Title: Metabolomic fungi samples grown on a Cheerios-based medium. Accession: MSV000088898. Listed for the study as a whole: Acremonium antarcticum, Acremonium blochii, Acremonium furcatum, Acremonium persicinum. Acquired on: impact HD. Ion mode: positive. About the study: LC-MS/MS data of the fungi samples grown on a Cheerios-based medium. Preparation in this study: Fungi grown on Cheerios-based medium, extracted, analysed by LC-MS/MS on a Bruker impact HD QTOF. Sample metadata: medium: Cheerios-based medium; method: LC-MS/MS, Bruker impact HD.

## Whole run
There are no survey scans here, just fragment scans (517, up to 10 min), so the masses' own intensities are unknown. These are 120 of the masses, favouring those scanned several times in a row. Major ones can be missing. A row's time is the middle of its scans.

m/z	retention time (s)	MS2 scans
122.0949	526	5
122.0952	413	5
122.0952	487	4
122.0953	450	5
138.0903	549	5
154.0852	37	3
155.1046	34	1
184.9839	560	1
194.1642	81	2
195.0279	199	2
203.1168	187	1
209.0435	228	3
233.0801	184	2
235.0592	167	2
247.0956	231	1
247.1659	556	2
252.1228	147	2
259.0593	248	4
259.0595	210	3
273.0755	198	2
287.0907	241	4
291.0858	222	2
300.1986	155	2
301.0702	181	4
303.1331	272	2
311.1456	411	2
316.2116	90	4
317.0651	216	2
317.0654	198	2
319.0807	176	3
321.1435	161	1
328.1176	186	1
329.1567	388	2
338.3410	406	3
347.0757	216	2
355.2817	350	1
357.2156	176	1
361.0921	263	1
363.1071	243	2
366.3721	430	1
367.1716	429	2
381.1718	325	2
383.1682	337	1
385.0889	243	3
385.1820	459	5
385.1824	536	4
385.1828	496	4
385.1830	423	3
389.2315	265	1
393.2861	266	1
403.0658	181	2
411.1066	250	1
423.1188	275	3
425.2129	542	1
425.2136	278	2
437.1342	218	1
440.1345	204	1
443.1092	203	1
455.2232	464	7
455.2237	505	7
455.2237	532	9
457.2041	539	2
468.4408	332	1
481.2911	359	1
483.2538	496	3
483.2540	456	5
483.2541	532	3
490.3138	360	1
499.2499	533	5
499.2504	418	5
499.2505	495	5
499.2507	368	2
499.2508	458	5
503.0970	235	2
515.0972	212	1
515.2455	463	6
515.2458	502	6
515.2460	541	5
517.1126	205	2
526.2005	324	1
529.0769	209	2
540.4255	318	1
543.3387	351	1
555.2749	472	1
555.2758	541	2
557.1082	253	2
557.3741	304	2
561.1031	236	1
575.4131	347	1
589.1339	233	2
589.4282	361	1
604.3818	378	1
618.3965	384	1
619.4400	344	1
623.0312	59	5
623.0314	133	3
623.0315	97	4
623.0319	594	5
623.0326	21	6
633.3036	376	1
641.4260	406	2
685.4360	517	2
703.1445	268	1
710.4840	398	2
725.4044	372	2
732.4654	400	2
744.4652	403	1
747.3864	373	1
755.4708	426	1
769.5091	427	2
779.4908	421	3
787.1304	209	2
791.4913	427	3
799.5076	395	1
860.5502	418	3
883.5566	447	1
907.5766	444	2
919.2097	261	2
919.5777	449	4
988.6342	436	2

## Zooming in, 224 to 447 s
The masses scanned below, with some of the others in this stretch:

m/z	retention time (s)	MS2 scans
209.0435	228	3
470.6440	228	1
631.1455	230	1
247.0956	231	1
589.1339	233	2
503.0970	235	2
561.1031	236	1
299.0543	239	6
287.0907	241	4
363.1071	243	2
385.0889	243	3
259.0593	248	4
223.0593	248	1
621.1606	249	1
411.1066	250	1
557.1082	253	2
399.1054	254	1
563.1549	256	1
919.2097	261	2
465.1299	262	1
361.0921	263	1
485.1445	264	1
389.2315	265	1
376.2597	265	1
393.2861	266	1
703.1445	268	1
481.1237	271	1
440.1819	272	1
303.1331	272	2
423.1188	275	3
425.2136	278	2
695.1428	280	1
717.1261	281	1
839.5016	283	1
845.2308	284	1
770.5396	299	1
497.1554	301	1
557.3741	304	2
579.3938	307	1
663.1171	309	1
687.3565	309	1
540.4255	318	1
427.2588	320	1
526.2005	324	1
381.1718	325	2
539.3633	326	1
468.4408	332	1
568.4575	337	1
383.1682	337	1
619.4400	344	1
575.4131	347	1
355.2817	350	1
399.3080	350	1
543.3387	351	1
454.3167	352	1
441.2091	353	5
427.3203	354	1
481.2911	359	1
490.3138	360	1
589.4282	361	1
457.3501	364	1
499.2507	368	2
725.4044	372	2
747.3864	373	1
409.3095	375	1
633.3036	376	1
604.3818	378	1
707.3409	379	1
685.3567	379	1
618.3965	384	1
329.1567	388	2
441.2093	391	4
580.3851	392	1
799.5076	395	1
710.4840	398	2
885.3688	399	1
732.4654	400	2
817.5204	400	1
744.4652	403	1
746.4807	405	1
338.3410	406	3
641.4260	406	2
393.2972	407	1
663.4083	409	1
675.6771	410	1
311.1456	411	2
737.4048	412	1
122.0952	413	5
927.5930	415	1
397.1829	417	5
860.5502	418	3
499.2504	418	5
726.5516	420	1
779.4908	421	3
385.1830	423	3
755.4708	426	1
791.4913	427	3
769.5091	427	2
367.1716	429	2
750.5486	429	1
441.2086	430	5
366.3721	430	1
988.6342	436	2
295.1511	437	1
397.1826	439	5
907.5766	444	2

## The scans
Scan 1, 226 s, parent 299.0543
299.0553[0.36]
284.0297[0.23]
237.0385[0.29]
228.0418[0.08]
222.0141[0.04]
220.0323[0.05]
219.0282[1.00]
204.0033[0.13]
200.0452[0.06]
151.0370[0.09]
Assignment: Best ion formula, uncertain: C16H11O6+. Estimated probability 0.77.
Peaks:
  299.0553: C16H11O6+ precursor
  219.0282: C11H7O5+ (loss of C5H4O)

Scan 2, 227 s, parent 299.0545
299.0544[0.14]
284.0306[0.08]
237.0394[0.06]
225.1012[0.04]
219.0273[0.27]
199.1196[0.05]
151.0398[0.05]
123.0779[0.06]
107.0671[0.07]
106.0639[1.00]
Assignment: Best ion formula, uncertain: C16H11O6+. A better scan would help confirm this.

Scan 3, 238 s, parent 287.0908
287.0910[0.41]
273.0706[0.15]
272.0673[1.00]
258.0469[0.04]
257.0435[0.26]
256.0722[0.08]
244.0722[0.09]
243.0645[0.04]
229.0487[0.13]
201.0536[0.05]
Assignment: Ion formula C16H15O5+; adduct and structure open. Estimated probability 1.00.
Peaks:
  287.0910: C16H15O5+ precursor
  257.0435: C14H9O5+ (loss of C2H6)
  229.0487: C13H9O4+ (loss of C3H6O)
  201.0536: C12H9O3+ (loss of C4H6O2)

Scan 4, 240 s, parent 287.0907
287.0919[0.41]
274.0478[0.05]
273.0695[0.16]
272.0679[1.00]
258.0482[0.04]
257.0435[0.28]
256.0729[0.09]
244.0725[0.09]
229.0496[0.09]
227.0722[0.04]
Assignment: Ion formula C16H15O5+; adduct and structure open. Estimated probability 1.00.
Peaks:
  287.0919: C16H15O5+ precursor
  257.0435: C14H9O5+ (loss of C2H6)
  229.0496: C13H9O4+ (loss of C3H6O)

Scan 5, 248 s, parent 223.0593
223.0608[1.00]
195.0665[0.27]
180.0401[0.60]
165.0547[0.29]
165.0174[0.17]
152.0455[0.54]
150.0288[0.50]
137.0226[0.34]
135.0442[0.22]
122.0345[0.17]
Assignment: Ion formula C11H11O5+; adduct and structure open. Estimated probability 1.00. Class: Benzene and substituted derivatives.
Peaks:
  223.0608: C11H11O5+ precursor
  165.0547: C9H9O3+ (loss of C2H2O2)
  165.0174: C8H5O4+ (loss of C3H6O)
  137.0226: C7H5O3+ (loss of C4H6O2)
  135.0442: C8H7O2+ (loss of C3H4O3)

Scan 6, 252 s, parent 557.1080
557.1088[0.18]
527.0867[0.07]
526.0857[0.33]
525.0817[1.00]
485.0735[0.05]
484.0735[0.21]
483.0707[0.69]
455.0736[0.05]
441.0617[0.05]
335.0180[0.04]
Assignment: Precursor loses CH4O to 525.0817. Tentative formulas, best first: C22H25N2O13S+ 0.29.

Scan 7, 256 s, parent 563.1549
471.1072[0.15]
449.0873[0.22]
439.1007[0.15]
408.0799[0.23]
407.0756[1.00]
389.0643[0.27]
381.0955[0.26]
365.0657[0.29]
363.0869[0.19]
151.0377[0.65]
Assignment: Likely formula C30H26O11 ([M+H]+, ion C30H27O11+). Estimated probability 0.90.
Peaks:
  471.1072: C27H19O8+ (loss of C3H8O3)
  449.0873: C24H17O9+ (loss of C6H10O2)
  439.1007: C23H19O9+ (loss of C7H8O2)
  407.0756: C22H15O8+ (loss of C8H12O3)
  389.0643: C22H13O7+ (loss of C8H14O4)
  381.0955: C21H17O7+ (loss of C9H10O4)
  365.0657: C20H13O7+ (loss of C10H14O4)
  363.0869: C21H15O6+
  151.0377: C8H7O3+

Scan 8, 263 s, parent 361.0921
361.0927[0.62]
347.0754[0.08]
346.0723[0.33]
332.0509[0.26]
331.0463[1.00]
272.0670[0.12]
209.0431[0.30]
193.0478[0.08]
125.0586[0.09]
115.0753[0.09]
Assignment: Likely formula C18H16O8 ([M+H]+, ion C18H17O8+). Estimated probability 0.96. Class: Flavonoids.
Peaks:
  361.0927: C18H17O8+ precursor
  331.0463: C16H11O8+ (loss of C2H6)
  209.0431: C10H9O5+ (loss of C8H8O3)
  193.0478: C10H9O4+ (loss of C8H8O4)
  125.0586: C7H9O2+
  115.0753: C6H11O2+
Possible structures for C18H16O8 [M+H]+ (probability):
  Sideritoflavone, COc1c(OC)c(O)c2c(=O)cc(-c3ccc(O)c(O)c3)oc2c1OC, p=15%
  COc1cc(-c2cc(=O)c3c(O)cc(O)c(OC)c3o2)cc(OC)c1O, p=6%
  none of these, p=79%

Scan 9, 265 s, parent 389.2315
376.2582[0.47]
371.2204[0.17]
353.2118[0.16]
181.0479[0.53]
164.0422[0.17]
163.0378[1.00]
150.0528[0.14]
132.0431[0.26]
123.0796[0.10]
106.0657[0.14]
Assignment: Likely formula C23H32O5 ([M+H]+, ion C23H33O5+). Estimated probability 0.92.
Peaks:
  371.2204: C23H31O4+ (loss of H2O)
  353.2118: C23H29O3+ (loss of 2 H2O)
  181.0479: C9H9O4+
  163.0378: C9H7O3+
  123.0796: C8H11O+
Possible structures for C23H32O5 [M+H]+ (probability):
  Mer-NF5003E, CC1CCC2C(C)(C)C(O)CCC2(C)C12Cc1c(O)cc(CO)c(C=O)c1O2, p=10%
  Myrothecisin D, CC1CCC2C(=CCC(O)C2(C)C)C1(C)Cc1c(O)cc(CO)c(C=O)c1O, p=9%
  CC1CCC2C(C)(C)C(O)CCC2(C)C12Cc1c(cc(CO)c(C=O)c1O)O2, p=9%
  none of these, p=72%

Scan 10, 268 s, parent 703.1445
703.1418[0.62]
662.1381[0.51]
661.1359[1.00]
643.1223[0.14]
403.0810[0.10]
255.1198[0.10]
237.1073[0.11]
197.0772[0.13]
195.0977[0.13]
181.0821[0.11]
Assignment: Precursor loses C2H2O to 661.1359, C2H4O2 to 643.1223.

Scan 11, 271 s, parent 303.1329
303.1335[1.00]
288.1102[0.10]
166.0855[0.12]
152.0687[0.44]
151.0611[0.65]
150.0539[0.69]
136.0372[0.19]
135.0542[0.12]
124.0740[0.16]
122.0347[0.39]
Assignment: Ion formula C16H19N2O4+; adduct and structure open. Estimated probability 0.99.
Peaks:
  303.1335: C16H19N2O4+ precursor
  166.0855: C9H12NO2+ (loss of C7H7NO2)
  150.0539: C8H8NO2+ (loss of C8H11NO2)
  135.0542: C7H7N2O+ (loss of C9H12O3)

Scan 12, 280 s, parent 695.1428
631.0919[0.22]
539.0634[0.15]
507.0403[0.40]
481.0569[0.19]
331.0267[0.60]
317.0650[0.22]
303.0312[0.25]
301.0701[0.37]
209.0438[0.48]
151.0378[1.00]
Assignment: Likely formula C34H30O14S ([M+H]+, ion C34H31O14S+). Estimated probability 0.99. Class: Benzene and substituted derivatives.
Peaks:
  631.0919: C32H23O12S+
  539.0634: C26H19O11S+ (loss of C8H12O3)
  507.0403: C25H15O10S+ (loss of C9H16O4)
  317.0650: C16H13O7+
  303.0312: C15H11O5S+
  301.0701: C16H13O6+
  209.0438: C10H9O5+
  151.0378: C8H7O3+

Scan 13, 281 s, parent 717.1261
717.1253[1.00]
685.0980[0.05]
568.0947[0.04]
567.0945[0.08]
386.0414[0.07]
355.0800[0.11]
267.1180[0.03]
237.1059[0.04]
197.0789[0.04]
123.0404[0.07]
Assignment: Appears at about the same time as scan 12, and together they fit one molecule, C34H30O14S, as [M+H]+ there and [M+Na]+ here. So this ion is probably C34H30NaO14S+.
Peaks:
  717.1253: C34H30NaO14S+ precursor
  685.0980: C33H26NaO13S+ (loss of CH4O)

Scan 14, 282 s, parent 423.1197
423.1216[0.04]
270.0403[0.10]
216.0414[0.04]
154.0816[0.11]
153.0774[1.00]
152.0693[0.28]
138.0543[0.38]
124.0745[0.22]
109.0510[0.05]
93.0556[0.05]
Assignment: Tentative formulas, best first: C17H24N2NaO7S+ 0.11.

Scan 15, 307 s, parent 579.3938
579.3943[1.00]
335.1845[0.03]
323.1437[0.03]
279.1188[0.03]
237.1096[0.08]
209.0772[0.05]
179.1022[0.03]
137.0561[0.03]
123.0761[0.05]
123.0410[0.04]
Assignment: Unknown.

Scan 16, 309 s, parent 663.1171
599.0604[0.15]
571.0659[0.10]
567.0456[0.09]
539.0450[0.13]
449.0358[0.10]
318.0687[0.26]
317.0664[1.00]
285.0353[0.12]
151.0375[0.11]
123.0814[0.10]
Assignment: Best ion formula, uncertain: C27H28NaO18+. Estimated probability 0.76.
Peaks:
  539.0450: C25H15O14+
  317.0664: C16H13O7+
  285.0353: C13H10NaO6+
  123.0814: C8H11O+

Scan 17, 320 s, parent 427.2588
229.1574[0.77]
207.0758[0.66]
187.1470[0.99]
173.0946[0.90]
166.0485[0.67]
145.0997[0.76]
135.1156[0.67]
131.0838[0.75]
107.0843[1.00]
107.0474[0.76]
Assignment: Likely formula C25H34N2O4 ([M+H]+, ion C25H35N2O4+). Estimated probability 0.73.
Peaks:
  229.1574: C16H21O+ (loss of C9H14N2O3)
  207.0758: C10H11N2O3+
  187.1470: C14H19+
  173.0946: C12H13O+
  166.0485: C8H8NO3+
  145.0997: C11H13+
  135.1156: C10H15+
  107.0843: C8H11+

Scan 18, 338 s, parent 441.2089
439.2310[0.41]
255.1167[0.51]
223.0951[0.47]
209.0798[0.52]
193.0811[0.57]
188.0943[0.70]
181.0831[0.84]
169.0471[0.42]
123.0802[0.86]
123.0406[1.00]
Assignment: Best ion formula, uncertain: C20H34NaO9+. A better scan would help confirm this. Estimated probability 0.63.
Peaks:
  169.0471: C6H10NaO4+
  123.0802: C8H11O+

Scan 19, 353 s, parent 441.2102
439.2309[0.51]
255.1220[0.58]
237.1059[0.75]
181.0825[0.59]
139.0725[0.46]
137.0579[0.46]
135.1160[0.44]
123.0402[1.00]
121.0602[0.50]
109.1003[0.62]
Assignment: Best ion formula, uncertain: C20H34NaO9+. A better scan would help confirm this. Estimated probability 0.74.
Peaks:
  255.1220: C13H19O5+ (loss of C7H15NaO4)
  139.0725: C6H12NaO2+
  137.0579: C6H10NaO2+
  135.1160: C10H15+
  109.1003: C8H13+

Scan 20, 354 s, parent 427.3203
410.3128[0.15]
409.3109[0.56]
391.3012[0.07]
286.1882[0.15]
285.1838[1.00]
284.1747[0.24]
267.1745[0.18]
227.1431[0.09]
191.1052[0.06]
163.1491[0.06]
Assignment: Ion formula C28H43O3+; adduct and structure open. Estimated probability 1.00. Class: Steroids and steroid derivatives.
Peaks:
  409.3109: C28H41O2+ (loss of H2O)
  391.3012: C28H39O+ (loss of 2 H2O)
  285.1838: C19H25O2+ (loss of C9H18O)
  267.1745: C19H23O+ (loss of C9H20O2)
  227.1431: C16H19O+
  191.1052: C12H15O2+
  163.1491: C12H19+

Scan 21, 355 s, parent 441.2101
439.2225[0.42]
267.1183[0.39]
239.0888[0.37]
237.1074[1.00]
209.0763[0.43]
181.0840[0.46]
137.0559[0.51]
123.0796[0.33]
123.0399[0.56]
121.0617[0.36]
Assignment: Best ion formula, uncertain: C20H34NaO9+. A better scan would help confirm this. Estimated probability 0.59.
Peaks:
  267.1183: C12H20NaO5+ (loss of C8H14O4)
  239.0888: C10H16NaO5+
  137.0559: C6H10NaO2+
  123.0796: C8H11O+
  121.0617: C6H10NaO+

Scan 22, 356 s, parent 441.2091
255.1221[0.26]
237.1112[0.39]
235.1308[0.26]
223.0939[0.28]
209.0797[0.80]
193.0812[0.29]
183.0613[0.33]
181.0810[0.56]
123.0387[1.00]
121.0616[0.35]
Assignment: Likely formula C20H34O9 ([M+Na]+, ion C20H34NaO9+). A better scan would help confirm this. Estimated probability 0.74.
Peaks:
  255.1221: C13H19O5+ (loss of C7H15NaO4)
  223.0939: C10H16NaO4+
  183.0613: C7H12NaO4+
  121.0616: C6H10NaO+

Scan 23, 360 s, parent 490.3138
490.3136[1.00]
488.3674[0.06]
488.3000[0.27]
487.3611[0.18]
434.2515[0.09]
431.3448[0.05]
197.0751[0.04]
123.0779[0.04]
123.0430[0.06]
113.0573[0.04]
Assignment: Precursor loses C4H8 to 434.2515.

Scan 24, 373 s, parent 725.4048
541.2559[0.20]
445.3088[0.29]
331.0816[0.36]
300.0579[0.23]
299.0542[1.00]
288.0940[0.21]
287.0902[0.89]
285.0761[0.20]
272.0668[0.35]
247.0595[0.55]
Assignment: Tentative formulas, best first: C45H57O8+ 0.21.

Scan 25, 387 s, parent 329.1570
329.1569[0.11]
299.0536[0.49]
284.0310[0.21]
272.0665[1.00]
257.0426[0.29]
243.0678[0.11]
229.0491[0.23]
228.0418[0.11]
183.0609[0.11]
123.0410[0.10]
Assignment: Best ion formula, uncertain: C14H26NaO7+. This spectrum alone may not be enough to confirm it. Some main peaks are unassigned, so the spectrum may be mixed.

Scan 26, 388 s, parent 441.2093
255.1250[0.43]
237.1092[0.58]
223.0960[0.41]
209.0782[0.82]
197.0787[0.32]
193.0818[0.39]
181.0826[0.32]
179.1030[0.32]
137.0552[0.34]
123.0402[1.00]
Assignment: Likely formula C20H34O9 ([M+Na]+, ion C20H34NaO9+). A better scan would help confirm this. Estimated probability 0.81.
Peaks:
  223.0960: C12H15O4+
  193.0818: C9H14NaO3+
  179.1030: C9H16NaO2+

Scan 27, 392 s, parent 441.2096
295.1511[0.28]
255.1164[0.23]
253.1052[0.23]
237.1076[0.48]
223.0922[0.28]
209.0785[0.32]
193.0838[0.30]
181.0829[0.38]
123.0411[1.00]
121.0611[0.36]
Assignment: Likely formula C20H34O9 ([M+Na]+, ion C20H34NaO9+). A better scan would help confirm this. Estimated probability 0.76.
Peaks:
  295.1511: C14H24NaO5+ (loss of C6H10O4)
  223.0922: C10H16NaO4+
  121.0611: C6H10NaO+

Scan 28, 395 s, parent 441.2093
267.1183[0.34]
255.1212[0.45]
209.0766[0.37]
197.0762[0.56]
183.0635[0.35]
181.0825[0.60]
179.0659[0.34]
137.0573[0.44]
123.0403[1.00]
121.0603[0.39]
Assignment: Likely formula C20H34O9 ([M+Na]+, ion C20H34NaO9+). A better scan would help confirm this. Estimated probability 0.81.
Peaks:
  267.1183: C12H20NaO5+ (loss of C8H14O4)
  137.0573: C6H10NaO2+

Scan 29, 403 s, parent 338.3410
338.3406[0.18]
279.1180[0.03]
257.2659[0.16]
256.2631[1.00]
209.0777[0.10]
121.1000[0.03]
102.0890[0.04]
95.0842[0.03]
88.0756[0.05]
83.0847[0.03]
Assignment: Likely N-cyclohexylhexadecanamide, CCCCCCCCCCCCCCCC(=O)NC1CCCCC1 or a close isomer (C22H43NO, [M+H]+). Estimated probability 0.72. Class: Fatty Acyls.
Peaks:
  338.3406: C22H44NO+ precursor
  256.2631: C16H34NO+ (loss of C6H10)
  88.0756: C4H10NO+

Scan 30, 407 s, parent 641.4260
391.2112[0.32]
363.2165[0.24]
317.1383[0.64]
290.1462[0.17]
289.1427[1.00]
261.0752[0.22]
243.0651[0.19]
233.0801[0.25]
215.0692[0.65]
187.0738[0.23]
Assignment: Best ion formula, uncertain: C35H61O10+. This ion alone may not settle the call. Estimated probability 0.61.
Peaks:
  363.2165: C21H31O5+
  317.1383: C18H21O5+
  289.1427: C17H21O4+
  261.0752: C14H13O5+
  243.0651: C14H11O4+
  233.0801: C13H13O4+
  215.0692: C13H11O3+
  187.0738: C12H11O2+

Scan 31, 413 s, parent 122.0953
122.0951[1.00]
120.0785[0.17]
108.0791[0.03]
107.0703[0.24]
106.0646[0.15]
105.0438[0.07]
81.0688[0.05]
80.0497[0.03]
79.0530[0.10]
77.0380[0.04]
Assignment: Precursor loses C2H7N to 77.0380. Low-mass fragments fit 107.0703 C4H11O3+, 106.0646 C7H8N+, 80.0497 C5H6N+, 77.0380 C6H5+.

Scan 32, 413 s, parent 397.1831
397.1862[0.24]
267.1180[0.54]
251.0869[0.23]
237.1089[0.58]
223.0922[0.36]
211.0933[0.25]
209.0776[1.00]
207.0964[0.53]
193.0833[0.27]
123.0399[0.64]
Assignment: Likely formula C18H30O8 ([M+Na]+, ion C18H30NaO8+). Estimated probability 0.85.
Peaks:
  397.1862: C18H30NaO8+ precursor
  267.1180: C12H20NaO5+ (loss of C6H10O3)
  251.0869: C11H16NaO5+ (loss of C7H14O3)
  223.0922: C10H16NaO4+ (loss of C8H14O4)
  211.0933: C9H16NaO4+ (loss of C9H14O4)
  193.0833: C9H14NaO3+

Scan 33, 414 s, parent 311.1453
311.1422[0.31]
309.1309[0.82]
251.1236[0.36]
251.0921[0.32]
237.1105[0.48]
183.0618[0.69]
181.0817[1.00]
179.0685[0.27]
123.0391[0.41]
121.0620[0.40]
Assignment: Likely formula C14H24O6 ([M+Na]+, ion C14H24NaO6+). A better scan would help confirm this. Estimated probability 0.78.
Peaks:
  311.1422: C14H24NaO6+ precursor
  251.1236: C12H20NaO4+ (loss of C2H4O2)
  183.0618: C7H12NaO4+ (loss of C7H12O2)
  179.0685: C8H12NaO3+ (loss of C6H12O3)
  121.0620: C6H10NaO+ (loss of C8H14O5)

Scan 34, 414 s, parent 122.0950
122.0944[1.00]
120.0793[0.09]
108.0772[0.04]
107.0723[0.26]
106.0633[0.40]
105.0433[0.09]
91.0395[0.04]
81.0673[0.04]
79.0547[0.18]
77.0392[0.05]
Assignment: Low-mass fragments fit 79.0547 C6H7+.

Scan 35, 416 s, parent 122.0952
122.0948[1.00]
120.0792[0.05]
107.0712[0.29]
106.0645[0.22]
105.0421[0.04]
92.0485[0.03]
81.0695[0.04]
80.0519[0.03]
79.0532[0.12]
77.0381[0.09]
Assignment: Likely formula C8H11N ([M+H]+, ion C8H12N+). Estimated probability 0.89.
Peaks:
  122.0948: C8H12N+ precursor
  106.0645: C7H8N+ (loss of CH4)
  92.0485: C6H6N+ (loss of C2H6)
  81.0695: C6H9+ (loss of C2H3N)
  79.0532: C6H7+ (loss of C2H5N)
  77.0381: C6H5+ (loss of C2H7N)
Possible structures for C8H11N [M+H]+ (probability):
  2,4,6-Trimethylpyridine, Cc1cc(C)nc(C)c1, p=21%
  3,5-Xylidine, Cc1cc(C)cc(N)c1, p=4%
  2,3-Xylidine, Cc1cccc(N)c1C, p=3%
  2,4-Dimethylaniline, Cc1ccc(N)c(C)c1, p=3%
  none of these, p=69%

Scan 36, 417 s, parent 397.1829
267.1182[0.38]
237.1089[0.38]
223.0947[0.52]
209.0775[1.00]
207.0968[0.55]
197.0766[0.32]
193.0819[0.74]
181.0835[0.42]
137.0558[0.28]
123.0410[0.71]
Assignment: Likely formula C18H30O8 ([M+Na]+, ion C18H30NaO8+). A better scan would help confirm this. Estimated probability 0.84.
Peaks:
  267.1182: C12H20NaO5+ (loss of C6H10O3)
  197.0766: C8H14NaO4+
  193.0819: C9H14NaO3+
  137.0558: C6H10NaO2+

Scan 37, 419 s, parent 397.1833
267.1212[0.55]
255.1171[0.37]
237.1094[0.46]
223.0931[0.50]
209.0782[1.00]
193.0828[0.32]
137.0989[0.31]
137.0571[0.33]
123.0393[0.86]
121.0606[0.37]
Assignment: Likely formula C18H30O8 ([M+Na]+, ion C18H30NaO8+). A better scan would help confirm this. Estimated probability 0.84.
Peaks:
  223.0931: C10H16NaO4+ (loss of C8H14O4)
  193.0828: C9H14NaO3+
  137.0571: C6H10NaO2+

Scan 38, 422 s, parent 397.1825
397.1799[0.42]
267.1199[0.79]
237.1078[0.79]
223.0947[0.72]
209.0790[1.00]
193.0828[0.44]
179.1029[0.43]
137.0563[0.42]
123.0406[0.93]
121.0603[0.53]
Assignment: Likely formula C18H30O8 ([M+Na]+, ion C18H30NaO8+). A better scan would help confirm this. Estimated probability 0.79.
Peaks:
  397.1799: C18H30NaO8+ precursor
  193.0828: C9H14NaO3+
  179.1029: C9H16NaO2+
  137.0563: C6H10NaO2+

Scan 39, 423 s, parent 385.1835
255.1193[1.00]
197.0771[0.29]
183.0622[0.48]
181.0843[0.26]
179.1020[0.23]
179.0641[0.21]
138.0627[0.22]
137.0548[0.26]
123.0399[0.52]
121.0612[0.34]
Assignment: Best ion formula, uncertain: C17H30NaO8+. Estimated probability 0.60.
Peaks:
  255.1193: C11H20NaO5+ (loss of C6H10O3)
  197.0771: C8H14NaO4+ (loss of C9H16O4)
  183.0622: C7H12NaO4+
  121.0612: C6H10NaO+

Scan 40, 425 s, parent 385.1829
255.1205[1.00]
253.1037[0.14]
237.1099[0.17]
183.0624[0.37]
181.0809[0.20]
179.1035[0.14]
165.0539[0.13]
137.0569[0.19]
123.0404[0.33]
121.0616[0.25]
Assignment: Best ion formula, uncertain: C17H30NaO8+. Estimated probability 0.60.
Peaks:
  253.1037: C11H18NaO5+ (loss of C6H12O3)
  183.0624: C7H12NaO4+
  179.1035: C9H16NaO2+
  165.0539: C9H9O3+
  137.0569: C6H10NaO2+
  121.0616: C6H10NaO+

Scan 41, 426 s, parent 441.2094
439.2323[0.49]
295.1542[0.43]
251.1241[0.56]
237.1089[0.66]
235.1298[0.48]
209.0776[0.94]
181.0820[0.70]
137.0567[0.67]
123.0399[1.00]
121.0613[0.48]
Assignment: Likely formula C20H34O9 ([M+Na]+, ion C20H34NaO9+). A better scan would help confirm this. Estimated probability 0.81.
Peaks:
  295.1542: C16H23O5+
  251.1241: C12H20NaO4+ (loss of C8H14O5)
  235.1298: C12H20NaO3+
  137.0567: C6H10NaO2+
  121.0613: C6H10NaO+

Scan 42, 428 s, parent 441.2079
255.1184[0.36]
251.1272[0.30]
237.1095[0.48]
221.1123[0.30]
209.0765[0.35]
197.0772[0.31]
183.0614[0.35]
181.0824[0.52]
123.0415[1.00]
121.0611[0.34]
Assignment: Likely formula C20H34O9 ([M+Na]+, ion C20H34NaO9+). A better scan would help confirm this. Estimated probability 0.80.
Peaks:
  255.1184: C11H20NaO5+ (loss of C9H14O4)
  251.1272: C14H19O4+
  197.0772: C8H14NaO4+
  183.0614: C7H12NaO4+
  121.0611: C6H10NaO+

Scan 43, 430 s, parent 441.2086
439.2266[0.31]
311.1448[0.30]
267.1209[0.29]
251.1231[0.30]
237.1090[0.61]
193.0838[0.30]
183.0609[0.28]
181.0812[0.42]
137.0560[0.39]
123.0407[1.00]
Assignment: Likely formula C20H34O9 ([M+Na]+, ion C20H34NaO9+). A better scan would help confirm this. Estimated probability 0.81.
Peaks:
  311.1448: C14H24NaO6+ (loss of C6H10O3)
  251.1231: C12H20NaO4+ (loss of C8H14O5)
  183.0609: C7H12NaO4+
  137.0560: C6H10NaO2+

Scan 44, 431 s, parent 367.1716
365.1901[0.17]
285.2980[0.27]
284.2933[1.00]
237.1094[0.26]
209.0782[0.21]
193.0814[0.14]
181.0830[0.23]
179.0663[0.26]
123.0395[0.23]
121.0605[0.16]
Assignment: Best ion formula, uncertain: C17H28NaO7+. This spectrum alone may not be enough to confirm it. Some main peaks are unassigned, so the spectrum may be mixed.

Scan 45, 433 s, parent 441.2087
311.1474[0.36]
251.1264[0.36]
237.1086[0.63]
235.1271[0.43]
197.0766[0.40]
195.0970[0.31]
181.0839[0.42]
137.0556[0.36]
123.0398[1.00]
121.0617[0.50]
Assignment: Likely formula C20H34O9 ([M+Na]+, ion C20H34NaO9+). A better scan would help confirm this. Estimated probability 0.81.
Peaks:
  197.0766: C8H14NaO4+
  121.0617: C6H10NaO+

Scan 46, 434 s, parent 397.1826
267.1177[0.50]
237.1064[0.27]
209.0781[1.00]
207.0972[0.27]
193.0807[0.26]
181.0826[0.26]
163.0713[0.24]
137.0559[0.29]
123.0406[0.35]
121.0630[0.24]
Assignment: Likely formula C18H30O8 ([M+Na]+, ion C18H30NaO8+). Estimated probability 0.84.
Peaks:
  267.1177: C12H20NaO5+ (loss of C6H10O3)
  207.0972: C10H16NaO3+ (loss of C8H14O5)
  163.0713: C8H12NaO2+
  137.0559: C6H10NaO2+
  121.0630: C6H10NaO+

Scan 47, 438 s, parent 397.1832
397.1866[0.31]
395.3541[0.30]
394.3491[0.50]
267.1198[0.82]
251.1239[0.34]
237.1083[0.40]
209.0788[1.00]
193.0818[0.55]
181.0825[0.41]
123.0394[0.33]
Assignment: Likely formula C18H30O8 ([M+Na]+, ion C18H30NaO8+). A better scan would help confirm this. Estimated probability 0.84.
Peaks:
  397.1866: C18H30NaO8+ precursor
  251.1239: C12H20NaO4+ (loss of C6H10O4)
  193.0818: C9H14NaO3+

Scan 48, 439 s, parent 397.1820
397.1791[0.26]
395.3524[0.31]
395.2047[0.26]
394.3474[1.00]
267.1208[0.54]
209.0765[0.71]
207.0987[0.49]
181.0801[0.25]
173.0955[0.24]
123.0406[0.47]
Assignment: Best ion formula, uncertain: C18H30NaO8+. Estimated probability 0.59.
Peaks:
  397.1791: C18H30NaO8+ precursor
  207.0987: C10H16NaO3+ (loss of C8H14O5)
  173.0955: C12H13O+

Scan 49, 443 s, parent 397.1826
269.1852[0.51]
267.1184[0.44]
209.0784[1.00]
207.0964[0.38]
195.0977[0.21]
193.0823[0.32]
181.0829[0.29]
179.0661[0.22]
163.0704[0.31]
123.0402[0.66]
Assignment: Likely formula C18H30O8 ([M+Na]+, ion C18H30NaO8+). A better scan would help confirm this. Estimated probability 0.84.
Peaks:
  267.1184: C12H20NaO5+ (loss of C6H10O3)
  195.0977: C9H16NaO3+
  193.0823: C9H14NaO3+
  179.0661: C8H12NaO3+

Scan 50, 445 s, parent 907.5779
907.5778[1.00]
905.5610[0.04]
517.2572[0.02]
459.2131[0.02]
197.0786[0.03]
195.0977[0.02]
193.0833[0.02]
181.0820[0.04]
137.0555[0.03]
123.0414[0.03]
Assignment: Tentatively Alborixin, CCC1OC(C2(C)CC(C)C(O)(C3(C)CCC(C(O)C4(O)OC(CC5(O)OC(C(C)C(O)CC6OC(C(C)C(=O)O)C(C)CC6C)CCC5C)C(C)CC4C)O3)O2)CCC1(C)O (C48H84O14, [M+Na]+). A better scan would help confirm this. Estimated probability 0.62.
Peaks:
  907.5778: C48H84NaO14+ precursor
  517.2572: C23H42NaO11+
  197.0786: C8H14NaO4+
  195.0977: C9H16NaO3+
  193.0833: C9H14NaO3+
Possible structures for C48H84O14 [M+Na]+ (probability):
  Alborixin, CCC1OC(C2(C)CC(C)C(O)(C3(C)CCC(C(O)C4(O)OC(CC5(O)OC(C(C)C(O)CC6OC(C(C)C(=O)O)C(C)CC6C)CCC5C)C(C)CC4C)O3)O2)CCC1(C)O, p=62%
  none of these, p=38%

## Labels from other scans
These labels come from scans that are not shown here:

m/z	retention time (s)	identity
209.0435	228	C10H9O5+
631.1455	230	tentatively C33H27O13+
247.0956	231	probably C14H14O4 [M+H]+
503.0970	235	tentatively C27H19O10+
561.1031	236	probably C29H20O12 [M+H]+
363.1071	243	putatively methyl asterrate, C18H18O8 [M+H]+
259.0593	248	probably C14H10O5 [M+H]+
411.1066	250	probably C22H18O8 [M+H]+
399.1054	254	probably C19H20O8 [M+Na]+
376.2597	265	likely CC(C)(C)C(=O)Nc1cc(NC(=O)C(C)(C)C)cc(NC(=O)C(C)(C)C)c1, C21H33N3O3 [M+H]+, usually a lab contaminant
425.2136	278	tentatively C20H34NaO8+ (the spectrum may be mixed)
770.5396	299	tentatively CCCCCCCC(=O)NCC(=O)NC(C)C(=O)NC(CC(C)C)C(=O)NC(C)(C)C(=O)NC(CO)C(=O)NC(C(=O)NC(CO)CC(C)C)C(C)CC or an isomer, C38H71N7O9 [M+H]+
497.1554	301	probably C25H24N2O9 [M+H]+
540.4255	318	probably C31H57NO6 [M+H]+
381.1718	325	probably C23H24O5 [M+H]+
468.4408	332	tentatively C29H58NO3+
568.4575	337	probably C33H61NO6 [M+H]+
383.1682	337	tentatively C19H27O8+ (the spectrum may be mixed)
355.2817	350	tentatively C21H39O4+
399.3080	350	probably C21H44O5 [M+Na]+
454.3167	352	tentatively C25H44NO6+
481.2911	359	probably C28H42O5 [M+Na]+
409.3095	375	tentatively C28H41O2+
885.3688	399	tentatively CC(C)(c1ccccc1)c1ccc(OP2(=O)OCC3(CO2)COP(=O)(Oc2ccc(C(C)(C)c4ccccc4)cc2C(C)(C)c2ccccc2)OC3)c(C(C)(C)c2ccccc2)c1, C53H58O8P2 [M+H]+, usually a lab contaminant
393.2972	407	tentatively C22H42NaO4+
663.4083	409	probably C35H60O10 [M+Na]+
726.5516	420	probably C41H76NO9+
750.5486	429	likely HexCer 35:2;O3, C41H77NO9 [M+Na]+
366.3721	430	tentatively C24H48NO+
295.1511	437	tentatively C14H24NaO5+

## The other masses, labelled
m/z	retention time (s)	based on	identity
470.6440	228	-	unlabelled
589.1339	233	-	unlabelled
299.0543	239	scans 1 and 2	tentatively C16H11O6+
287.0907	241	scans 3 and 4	C16H15O5+
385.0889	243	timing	probably [M+Na]+ of the molecule that gives 363.1071 (putatively methyl asterrate)
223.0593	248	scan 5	C11H11O5+
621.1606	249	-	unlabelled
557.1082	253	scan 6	unlabelled
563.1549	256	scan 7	probably C30H26O11 [M+H]+
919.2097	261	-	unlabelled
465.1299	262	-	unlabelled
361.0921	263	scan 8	probably C18H16O8 [M+H]+
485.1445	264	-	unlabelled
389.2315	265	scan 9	probably C23H32O5 [M+H]+
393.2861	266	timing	probably [M+NH4]+ of the molecule that gives 376.2597 (C21H33N3O3), usually a lab contaminant
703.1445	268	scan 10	unlabelled
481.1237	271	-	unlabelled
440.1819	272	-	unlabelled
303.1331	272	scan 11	C16H19N2O4+
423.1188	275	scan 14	unlabelled
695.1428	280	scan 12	probably C34H30O14S [M+H]+
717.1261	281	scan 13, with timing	probably [M+Na]+ of the molecule that gives 695.1428 (C34H30O14S)
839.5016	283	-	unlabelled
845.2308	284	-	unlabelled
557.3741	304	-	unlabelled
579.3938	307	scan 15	unlabelled
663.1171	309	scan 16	tentatively C27H28NaO18+
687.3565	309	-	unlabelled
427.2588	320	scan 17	probably C25H34N2O4 [M+H]+
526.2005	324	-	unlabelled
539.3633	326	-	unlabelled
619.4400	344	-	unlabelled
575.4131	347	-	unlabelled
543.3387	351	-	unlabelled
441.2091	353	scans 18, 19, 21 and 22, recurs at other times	probably C20H34O9 [M+Na]+ (perhaps background, or a peak's tail)
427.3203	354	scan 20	C28H43O3+
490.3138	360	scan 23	unlabelled
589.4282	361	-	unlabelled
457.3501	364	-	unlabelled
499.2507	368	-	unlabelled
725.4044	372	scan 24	unlabelled
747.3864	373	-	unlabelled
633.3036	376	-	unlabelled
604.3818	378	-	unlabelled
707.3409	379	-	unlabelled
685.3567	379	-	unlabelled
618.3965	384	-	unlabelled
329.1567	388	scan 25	tentatively C14H26NaO7+ (the spectrum may be mixed)
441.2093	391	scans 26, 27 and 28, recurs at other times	probably C20H34O9 [M+Na]+ (perhaps background, or a peak's tail)
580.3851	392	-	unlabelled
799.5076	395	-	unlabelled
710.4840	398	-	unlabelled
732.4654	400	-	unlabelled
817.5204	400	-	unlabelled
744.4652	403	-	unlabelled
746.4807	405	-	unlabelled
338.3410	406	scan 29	likely N-cyclohexylhexadecanamide or an isomer, C22H43NO [M+H]+, usually a lab contaminant
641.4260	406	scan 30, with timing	probably [M+H]+ of the molecule that gives 663.4083 (C35H60O10)
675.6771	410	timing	probably [2M+H]+ of the molecule that gives 338.3410 (likely N-cyclohexylhexadecanamide or an isomer), usually a lab contaminant
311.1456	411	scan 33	probably C14H24O6 [M+Na]+
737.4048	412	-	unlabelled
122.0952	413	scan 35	probably C8H11N [M+H]+
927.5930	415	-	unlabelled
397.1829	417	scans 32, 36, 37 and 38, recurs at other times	probably C18H30O8 [M+Na]+ (perhaps background, or a peak's tail)
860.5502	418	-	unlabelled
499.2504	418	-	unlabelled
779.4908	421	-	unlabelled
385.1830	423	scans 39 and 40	tentatively C17H30NaO8+
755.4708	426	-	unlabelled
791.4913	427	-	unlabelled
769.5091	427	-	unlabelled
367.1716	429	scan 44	tentatively C17H28NaO7+ (the spectrum may be mixed)
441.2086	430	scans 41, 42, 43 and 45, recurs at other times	probably C20H34O9 [M+Na]+ (perhaps background, or a peak's tail)
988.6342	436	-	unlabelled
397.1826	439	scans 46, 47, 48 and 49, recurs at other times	probably C18H30O8 [M+Na]+ (perhaps background, or a peak's tail)
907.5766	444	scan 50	tentatively Alborixin, C48H84O14 [M+Na]+

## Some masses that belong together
- At 243 s, 2 masses probably come from one molecule, putatively methyl asterrate (C18H18O8): 363.1071 [M+H]+ and 385.0889 [M+Na]+.
- At 265 s, 2 masses probably come from one molecule, likely CC(C)(C)C(=O)Nc1cc(NC(=O)C(C)(C)C)cc(NC(=O)C(C)(C)C)c1 (C21H33N3O3), usually a lab contaminant: 376.2597 [M+H]+ and 393.2861 [M+NH4]+.
- At 280 s, 2 masses probably come from one molecule, C34H30O14S: 695.1428 [M+H]+ and 717.1261 [M+Na]+.
- At 406 s, 2 masses probably come from one molecule, likely N-cyclohexylhexadecanamide or an isomer (C22H43NO), usually a lab contaminant: 338.3410 [M+H]+ and 675.6771 [2M+H]+.
- At 409 s, 2 masses probably come from one molecule, C35H60O10: 663.4083 [M+Na]+ and 641.4260 [M+H]+.